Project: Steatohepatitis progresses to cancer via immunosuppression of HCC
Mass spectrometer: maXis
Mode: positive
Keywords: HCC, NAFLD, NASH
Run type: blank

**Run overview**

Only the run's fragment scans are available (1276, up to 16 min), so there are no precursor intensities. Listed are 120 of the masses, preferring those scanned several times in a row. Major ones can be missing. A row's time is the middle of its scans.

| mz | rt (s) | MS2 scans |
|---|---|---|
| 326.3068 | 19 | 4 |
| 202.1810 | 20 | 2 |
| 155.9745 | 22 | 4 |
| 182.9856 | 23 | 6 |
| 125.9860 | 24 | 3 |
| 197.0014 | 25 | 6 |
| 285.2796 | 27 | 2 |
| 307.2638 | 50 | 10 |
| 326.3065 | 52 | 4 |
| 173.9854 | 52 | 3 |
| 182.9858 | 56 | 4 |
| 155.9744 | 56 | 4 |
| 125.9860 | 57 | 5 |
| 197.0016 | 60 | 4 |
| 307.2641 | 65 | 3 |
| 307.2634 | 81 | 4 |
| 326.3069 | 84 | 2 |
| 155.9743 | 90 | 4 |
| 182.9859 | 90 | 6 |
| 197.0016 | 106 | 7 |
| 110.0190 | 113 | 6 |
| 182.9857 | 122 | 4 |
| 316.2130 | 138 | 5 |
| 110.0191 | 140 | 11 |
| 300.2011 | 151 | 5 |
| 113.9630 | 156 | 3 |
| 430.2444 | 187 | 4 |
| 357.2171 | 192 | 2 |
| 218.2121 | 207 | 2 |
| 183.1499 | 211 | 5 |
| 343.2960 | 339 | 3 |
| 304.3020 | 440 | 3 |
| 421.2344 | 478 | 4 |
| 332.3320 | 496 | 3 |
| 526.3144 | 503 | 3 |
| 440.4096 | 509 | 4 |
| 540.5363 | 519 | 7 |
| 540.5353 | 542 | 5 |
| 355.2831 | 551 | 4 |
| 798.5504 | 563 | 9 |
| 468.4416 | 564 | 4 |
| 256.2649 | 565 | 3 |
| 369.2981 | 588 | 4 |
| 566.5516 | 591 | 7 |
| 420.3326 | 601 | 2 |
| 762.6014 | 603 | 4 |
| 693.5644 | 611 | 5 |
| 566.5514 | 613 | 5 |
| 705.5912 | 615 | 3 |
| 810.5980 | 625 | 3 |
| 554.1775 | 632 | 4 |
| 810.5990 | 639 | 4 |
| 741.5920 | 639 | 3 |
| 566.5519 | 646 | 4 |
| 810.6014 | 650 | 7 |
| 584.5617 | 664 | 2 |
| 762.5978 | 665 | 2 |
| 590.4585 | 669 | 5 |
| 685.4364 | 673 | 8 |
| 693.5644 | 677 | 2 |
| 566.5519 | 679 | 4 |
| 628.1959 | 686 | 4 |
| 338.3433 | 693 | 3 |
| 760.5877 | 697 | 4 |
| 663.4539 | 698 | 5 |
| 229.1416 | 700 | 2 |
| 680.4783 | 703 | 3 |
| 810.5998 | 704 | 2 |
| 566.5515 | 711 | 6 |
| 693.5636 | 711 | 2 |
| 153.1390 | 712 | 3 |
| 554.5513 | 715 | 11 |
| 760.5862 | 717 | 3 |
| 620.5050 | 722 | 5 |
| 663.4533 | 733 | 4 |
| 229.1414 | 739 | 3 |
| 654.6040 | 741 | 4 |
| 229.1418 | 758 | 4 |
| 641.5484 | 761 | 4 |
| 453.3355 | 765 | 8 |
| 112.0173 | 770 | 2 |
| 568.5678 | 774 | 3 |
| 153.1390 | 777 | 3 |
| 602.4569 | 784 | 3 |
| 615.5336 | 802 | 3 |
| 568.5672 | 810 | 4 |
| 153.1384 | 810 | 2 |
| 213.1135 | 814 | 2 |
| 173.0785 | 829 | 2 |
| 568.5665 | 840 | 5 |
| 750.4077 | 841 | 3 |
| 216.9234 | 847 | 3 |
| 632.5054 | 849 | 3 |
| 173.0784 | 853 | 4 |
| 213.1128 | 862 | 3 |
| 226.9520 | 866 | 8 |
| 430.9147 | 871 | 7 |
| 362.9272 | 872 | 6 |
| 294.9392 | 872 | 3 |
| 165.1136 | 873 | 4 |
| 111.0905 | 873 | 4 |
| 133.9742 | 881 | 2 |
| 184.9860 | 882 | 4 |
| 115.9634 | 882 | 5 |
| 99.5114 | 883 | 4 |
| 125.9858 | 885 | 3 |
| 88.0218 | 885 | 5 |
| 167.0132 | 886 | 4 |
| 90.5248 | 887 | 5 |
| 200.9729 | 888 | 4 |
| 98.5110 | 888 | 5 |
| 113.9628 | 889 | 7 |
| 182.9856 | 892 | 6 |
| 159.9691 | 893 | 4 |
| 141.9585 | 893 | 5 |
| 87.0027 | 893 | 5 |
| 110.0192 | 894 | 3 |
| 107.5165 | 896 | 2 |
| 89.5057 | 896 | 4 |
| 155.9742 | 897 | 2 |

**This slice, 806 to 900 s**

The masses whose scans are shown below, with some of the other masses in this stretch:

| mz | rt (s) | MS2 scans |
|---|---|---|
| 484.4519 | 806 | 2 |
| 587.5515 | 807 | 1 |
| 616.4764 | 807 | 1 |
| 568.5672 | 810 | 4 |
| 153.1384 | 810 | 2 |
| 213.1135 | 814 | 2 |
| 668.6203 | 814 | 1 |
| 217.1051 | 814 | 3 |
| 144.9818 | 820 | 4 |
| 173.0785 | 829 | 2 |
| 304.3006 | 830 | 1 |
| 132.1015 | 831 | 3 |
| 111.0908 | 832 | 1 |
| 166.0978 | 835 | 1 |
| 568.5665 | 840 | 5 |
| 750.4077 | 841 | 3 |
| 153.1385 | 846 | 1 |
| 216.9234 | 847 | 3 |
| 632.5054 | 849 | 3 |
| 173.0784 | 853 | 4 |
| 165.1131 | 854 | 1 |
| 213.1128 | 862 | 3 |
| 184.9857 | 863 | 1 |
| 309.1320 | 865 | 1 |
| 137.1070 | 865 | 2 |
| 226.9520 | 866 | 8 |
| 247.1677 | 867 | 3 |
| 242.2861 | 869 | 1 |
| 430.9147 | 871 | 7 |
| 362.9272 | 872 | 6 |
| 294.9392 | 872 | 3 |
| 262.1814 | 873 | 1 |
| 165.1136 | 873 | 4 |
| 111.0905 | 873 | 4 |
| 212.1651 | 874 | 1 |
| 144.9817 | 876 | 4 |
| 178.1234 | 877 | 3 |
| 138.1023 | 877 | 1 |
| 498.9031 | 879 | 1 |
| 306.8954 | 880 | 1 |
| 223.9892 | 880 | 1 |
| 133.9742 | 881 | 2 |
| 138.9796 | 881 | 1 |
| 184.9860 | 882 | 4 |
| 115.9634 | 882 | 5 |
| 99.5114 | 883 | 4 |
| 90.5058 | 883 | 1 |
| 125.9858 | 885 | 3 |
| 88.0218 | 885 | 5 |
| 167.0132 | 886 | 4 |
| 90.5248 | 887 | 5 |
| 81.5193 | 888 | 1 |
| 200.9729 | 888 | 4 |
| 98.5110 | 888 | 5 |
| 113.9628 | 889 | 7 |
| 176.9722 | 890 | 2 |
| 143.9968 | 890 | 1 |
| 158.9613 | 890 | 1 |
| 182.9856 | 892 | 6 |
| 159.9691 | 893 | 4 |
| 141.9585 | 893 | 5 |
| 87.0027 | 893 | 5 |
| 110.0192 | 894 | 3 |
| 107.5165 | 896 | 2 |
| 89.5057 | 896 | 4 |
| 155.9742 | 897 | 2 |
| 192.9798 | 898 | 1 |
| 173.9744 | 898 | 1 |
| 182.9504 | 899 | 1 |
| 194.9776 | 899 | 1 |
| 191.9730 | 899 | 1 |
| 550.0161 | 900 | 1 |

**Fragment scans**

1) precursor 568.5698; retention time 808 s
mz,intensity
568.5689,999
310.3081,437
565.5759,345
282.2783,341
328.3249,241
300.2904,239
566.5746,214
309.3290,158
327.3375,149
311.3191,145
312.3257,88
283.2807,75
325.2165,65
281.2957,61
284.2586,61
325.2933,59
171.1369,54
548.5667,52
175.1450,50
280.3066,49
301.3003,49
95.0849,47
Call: Best ion formula, uncertain: C36H74NO3+. A better scan would help confirm this.

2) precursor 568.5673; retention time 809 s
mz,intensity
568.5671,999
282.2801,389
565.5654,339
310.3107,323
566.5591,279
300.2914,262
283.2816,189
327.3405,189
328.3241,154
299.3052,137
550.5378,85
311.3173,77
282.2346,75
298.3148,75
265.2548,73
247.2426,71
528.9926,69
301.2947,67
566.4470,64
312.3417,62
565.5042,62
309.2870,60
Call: Composition C36H74NO3+; not identified further. A better scan would help confirm this.

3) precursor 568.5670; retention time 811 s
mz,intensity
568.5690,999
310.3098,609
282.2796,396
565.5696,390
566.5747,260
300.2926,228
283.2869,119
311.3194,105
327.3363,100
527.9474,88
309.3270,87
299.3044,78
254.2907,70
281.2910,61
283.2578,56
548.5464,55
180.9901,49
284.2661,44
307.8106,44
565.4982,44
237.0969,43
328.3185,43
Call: Best ion formula, uncertain: C36H74NO3+. A better scan would help confirm this. (p = 0.84).
Peak formulas, by exact mass:
- 568.5690 precursor
- 328.3185 C20H42NO2+
- 310.3098 C20H40NO+
- 300.2926 C18H38NO2+
- 282.2796 C18H36NO+

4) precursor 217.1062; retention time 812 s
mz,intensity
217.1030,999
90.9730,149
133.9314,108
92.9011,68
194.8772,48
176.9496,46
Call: Reads as inorganic or metal-containing ion. A better scan would help confirm this. (p = 0.77)

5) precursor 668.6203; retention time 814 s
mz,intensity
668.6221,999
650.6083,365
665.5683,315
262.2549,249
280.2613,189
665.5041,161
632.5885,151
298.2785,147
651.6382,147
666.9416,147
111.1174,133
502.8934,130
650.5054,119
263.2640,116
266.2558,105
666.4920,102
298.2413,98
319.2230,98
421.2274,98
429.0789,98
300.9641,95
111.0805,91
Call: A weak lead: Cer 41:1;O4, C41H81NO5, [M+H]+.

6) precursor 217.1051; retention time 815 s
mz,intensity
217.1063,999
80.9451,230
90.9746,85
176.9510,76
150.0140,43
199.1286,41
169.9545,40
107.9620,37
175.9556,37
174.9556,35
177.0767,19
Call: Reads as inorganic or metal-containing ion. A better scan would help confirm this. (p = 0.78)

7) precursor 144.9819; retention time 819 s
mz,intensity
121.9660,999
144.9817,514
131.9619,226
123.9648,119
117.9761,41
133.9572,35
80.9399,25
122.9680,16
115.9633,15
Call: Reads as inorganic or metal-containing ion. (p = 0.80)

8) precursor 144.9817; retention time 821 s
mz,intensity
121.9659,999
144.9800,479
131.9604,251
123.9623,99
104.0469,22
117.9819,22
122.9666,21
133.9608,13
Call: Reads as inorganic or metal-containing ion. (p = 0.80)

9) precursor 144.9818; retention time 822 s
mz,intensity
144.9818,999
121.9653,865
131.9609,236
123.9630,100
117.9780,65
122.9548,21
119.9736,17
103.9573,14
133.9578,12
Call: Reads as inorganic or metal-containing ion. (p = 0.80)

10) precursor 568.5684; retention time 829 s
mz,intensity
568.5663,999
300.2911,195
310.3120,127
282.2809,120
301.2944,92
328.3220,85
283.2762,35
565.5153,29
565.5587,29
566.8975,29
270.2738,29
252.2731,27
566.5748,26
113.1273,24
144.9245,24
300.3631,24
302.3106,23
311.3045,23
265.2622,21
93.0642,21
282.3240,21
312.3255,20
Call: Probably Cer 36:0;O2, C36H73NO3, as [M+H]+. A better scan would help confirm this. (p = 0.70).
Peak formulas, by exact mass:
- 568.5663 precursor
- 328.3220 C20H42NO2+
- 312.3255 C20H42NO+
- 310.3120 C20H40NO+
- 300.2911 C18H38NO2+
- 282.2809 C18H36NO+

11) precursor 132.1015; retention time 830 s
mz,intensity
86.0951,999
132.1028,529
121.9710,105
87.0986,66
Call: [M+H]+ of C6H13NO2; probably Leucine, CC(C)CC(N)C(=O)O or a near isomer. (p = 0.71). Likely class: Carboxylic acids and derivatives.
Peak formulas, by exact mass:
- 132.1028 precursor
- 86.0951 C5H12N+ loss of CH2O2

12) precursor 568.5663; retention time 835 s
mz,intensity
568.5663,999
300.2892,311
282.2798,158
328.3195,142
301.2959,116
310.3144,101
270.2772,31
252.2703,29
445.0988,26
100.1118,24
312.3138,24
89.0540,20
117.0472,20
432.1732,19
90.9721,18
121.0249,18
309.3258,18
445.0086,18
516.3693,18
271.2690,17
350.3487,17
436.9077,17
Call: Best ion formula, uncertain: C36H74NO3+. (p = 0.59).
Peak formulas, by exact mass:
- 568.5663 precursor
- 328.3195 C20H42NO2+
- 300.2892 C18H38NO2+
- 282.2798 C18H36NO+
- 270.2772 C17H36NO+
- 252.2703 C17H34N+
- 100.1118 C6H14N+

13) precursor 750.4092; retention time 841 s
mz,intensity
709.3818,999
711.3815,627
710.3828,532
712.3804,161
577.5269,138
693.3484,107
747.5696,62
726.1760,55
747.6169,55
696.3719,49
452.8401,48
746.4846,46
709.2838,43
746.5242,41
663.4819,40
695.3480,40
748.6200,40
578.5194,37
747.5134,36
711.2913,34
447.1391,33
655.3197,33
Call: Tentative formulas, best first: C39H60NO13+, score 0.12.

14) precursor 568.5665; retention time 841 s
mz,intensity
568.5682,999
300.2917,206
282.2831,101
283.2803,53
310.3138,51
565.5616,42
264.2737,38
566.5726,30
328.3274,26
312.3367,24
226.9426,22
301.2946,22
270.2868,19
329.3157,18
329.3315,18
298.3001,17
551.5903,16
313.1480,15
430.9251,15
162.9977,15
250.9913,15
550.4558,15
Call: Best ion formula, uncertain: C36H74NO3+.

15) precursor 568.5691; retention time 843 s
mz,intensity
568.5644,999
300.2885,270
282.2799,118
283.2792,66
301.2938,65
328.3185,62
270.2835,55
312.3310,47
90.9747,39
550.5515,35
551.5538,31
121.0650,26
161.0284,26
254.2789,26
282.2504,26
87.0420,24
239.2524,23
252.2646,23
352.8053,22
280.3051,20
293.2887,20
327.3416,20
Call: A weak lead: Cer 36:0;O2, C36H73NO3, [M+H]+. A better scan would help confirm this. (p = 0.64).
Peak formulas, by exact mass:
- 568.5644 precursor
- 550.5515 C36H72NO2+ loss of H2O
- 328.3185 C20H42NO2+
- 300.2885 C18H38NO2+
- 282.2799 C18H36NO+
- 121.0650 C8H9O+

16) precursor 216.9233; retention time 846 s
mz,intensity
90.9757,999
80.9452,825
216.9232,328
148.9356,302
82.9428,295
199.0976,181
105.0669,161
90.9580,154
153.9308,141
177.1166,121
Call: Reads as salt cluster ion (C2O2ClF3Na3+). (p = 0.97)

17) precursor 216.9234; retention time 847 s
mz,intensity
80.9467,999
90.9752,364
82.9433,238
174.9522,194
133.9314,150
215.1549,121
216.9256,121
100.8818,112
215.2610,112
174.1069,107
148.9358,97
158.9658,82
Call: Reads as salt cluster ion (C2O2ClF3Na3+). (p = 0.97)

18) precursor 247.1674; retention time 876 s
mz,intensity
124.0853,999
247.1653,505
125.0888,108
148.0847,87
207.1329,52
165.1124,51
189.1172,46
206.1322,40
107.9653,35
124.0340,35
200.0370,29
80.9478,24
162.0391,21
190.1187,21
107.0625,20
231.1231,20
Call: Best ion formula, uncertain: C12H19N6+. A better scan would help confirm this. (p = 0.86).
Peak formulas, by exact mass:
- 247.1653 precursor
- 207.1329 C9H15N6+ loss of C3H4
- 165.1124 C8H13N4+ loss of C4H6N2
- 124.0853 C6H10N3+

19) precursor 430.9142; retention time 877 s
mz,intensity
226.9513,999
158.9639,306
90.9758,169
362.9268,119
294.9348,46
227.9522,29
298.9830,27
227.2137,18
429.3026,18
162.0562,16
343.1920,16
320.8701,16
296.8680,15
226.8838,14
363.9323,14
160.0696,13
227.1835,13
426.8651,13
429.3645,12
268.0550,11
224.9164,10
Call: Reads as salt cluster ion. (p = 0.80)

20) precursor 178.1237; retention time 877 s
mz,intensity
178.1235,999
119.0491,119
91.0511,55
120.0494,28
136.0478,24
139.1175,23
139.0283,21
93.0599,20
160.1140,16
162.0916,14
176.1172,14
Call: Best ion formula, uncertain: C11H16NO+.

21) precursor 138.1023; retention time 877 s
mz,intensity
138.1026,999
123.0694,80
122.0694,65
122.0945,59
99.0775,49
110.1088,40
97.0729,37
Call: Composition C7H12N3+; not identified further. A better scan would help confirm this.

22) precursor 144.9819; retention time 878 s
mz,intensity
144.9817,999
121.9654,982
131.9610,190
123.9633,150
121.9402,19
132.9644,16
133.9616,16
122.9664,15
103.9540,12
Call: Reads as inorganic or metal-containing ion. (p = 0.80)

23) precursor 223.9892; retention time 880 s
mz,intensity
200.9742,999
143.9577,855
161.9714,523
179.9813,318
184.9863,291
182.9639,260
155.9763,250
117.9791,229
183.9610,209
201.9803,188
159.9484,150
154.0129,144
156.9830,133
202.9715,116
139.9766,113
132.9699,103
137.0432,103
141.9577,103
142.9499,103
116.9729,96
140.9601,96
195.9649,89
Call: Reads as inorganic or metal-containing ion. (p = 0.80)

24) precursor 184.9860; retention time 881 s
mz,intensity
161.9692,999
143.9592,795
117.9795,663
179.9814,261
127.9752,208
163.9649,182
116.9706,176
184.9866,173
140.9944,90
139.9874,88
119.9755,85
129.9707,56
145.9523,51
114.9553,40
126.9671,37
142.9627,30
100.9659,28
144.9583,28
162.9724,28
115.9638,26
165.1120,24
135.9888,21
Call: Reads as inorganic or metal-containing ion. (p = 0.80)

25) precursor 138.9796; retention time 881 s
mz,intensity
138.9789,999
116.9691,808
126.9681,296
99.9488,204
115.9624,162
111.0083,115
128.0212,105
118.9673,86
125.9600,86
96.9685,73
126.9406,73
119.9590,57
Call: Reads as inorganic or metal-containing ion. (p = 0.80)

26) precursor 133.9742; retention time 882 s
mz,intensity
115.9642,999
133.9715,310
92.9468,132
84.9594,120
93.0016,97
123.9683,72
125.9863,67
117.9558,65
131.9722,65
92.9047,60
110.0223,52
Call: Reads as inorganic or metal-containing ion. (p = 0.80)

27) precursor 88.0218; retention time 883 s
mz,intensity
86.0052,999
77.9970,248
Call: Composition C3H6NS+; not identified further. A better scan would help confirm this.

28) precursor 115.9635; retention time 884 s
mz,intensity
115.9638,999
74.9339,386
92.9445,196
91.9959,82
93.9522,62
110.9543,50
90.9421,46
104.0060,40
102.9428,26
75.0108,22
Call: Reads as inorganic or metal-containing ion. (p = 0.80)

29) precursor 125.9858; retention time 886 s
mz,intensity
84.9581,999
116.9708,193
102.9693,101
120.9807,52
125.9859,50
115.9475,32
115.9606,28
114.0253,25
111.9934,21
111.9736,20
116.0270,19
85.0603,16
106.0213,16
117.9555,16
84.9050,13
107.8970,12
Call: Reads as inorganic or metal-containing ion. (p = 0.80)

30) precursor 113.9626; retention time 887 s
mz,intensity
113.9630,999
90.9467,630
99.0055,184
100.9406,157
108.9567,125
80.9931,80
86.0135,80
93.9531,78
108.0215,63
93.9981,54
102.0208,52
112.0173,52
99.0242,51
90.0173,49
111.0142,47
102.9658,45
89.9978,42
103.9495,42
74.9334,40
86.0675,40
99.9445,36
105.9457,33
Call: Reads as inorganic or metal-containing ion. (p = 0.80)

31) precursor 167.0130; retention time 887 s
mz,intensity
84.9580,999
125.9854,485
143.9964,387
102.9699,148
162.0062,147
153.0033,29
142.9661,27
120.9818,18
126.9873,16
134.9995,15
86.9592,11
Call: Reads as inorganic or metal-containing ion. (p = 0.80)

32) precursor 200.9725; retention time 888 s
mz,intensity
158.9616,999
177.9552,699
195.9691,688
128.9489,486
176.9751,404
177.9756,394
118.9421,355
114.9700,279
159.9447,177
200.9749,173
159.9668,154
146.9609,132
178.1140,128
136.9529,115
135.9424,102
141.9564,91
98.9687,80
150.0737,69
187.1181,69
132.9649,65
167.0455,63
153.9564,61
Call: Reads as inorganic or metal-containing ion. (p = 0.80)

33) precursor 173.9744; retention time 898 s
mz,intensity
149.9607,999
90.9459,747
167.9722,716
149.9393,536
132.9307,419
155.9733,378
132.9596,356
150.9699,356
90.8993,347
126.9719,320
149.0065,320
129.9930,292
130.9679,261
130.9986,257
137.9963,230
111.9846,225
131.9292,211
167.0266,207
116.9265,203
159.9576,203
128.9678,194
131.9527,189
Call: Neutral losses: HCl to 137.9963, HNCO to 130.9679.

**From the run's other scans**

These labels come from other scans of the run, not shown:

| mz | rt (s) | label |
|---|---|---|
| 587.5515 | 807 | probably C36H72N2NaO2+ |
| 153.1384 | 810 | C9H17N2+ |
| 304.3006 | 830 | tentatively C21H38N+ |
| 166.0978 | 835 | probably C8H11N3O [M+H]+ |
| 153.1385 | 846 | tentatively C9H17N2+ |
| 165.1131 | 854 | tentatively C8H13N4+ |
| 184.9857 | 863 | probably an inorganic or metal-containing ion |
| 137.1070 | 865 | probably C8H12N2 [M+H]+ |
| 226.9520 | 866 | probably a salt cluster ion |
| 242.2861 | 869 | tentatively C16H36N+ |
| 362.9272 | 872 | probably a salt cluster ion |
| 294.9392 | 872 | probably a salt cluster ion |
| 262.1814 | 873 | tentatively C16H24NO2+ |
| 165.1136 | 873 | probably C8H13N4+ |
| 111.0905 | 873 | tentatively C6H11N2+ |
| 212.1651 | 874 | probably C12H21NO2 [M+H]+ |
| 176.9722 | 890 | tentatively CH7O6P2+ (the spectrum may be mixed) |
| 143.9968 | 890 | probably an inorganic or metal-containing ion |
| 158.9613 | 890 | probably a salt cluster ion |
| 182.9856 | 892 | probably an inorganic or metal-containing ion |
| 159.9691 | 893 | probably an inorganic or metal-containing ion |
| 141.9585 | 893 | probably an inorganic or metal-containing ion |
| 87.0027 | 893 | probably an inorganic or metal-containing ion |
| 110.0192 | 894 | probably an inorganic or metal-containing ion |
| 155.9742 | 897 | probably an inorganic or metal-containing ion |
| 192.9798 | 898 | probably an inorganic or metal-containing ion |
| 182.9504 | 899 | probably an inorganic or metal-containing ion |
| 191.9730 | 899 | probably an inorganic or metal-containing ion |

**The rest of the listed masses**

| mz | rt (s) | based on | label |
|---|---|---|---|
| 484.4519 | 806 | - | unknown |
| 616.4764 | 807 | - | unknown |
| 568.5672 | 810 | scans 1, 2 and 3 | tentatively C36H74NO3+ |
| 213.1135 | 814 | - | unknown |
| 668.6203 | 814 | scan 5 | tentatively Cer 41:1;O4, C41H81NO5 [M+H]+ |
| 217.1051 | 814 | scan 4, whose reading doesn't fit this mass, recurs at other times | unknown (perhaps background, or a peak's tail) |
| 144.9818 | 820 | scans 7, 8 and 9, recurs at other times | probably an inorganic or metal-containing ion (perhaps background, or a peak's tail) |
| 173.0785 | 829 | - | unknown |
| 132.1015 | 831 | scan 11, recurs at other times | likely Leucine or an isomer, C6H13NO2 [M+H]+ (perhaps background, or a peak's tail) |
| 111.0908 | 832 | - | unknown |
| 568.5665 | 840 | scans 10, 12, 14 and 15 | likely Cer 36:0;O2, C36H73NO3 [M+H]+ |
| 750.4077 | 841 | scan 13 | unknown |
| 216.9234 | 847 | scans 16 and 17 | probably a salt cluster ion |
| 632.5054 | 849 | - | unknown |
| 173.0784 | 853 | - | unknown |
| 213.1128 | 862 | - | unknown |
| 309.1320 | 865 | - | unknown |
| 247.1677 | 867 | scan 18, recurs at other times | tentatively C12H19N6+ (perhaps background, or a peak's tail) |
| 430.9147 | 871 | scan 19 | probably a salt cluster ion |
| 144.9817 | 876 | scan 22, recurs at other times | probably an inorganic or metal-containing ion (perhaps background, or a peak's tail) |
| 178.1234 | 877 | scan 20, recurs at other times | tentatively C11H16NO+ (perhaps background, or a peak's tail) |
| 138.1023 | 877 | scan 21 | probably C7H12N3+ |
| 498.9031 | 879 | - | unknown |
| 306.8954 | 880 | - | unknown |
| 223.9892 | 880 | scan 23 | probably an inorganic or metal-containing ion |
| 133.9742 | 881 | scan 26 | probably an inorganic or metal-containing ion |
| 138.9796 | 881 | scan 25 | probably an inorganic or metal-containing ion |
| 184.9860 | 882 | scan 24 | probably an inorganic or metal-containing ion |
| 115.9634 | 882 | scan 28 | probably an inorganic or metal-containing ion |
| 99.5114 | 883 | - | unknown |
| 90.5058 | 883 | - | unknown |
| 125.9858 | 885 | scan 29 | probably an inorganic or metal-containing ion |
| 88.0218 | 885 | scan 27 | probably C3H6NS+ |
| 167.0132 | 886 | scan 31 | probably an inorganic or metal-containing ion |
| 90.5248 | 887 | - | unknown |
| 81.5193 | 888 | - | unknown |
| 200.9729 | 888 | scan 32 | probably an inorganic or metal-containing ion |
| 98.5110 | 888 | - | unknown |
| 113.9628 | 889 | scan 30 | probably an inorganic or metal-containing ion |
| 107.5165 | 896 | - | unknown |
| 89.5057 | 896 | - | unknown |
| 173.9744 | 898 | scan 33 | unknown |
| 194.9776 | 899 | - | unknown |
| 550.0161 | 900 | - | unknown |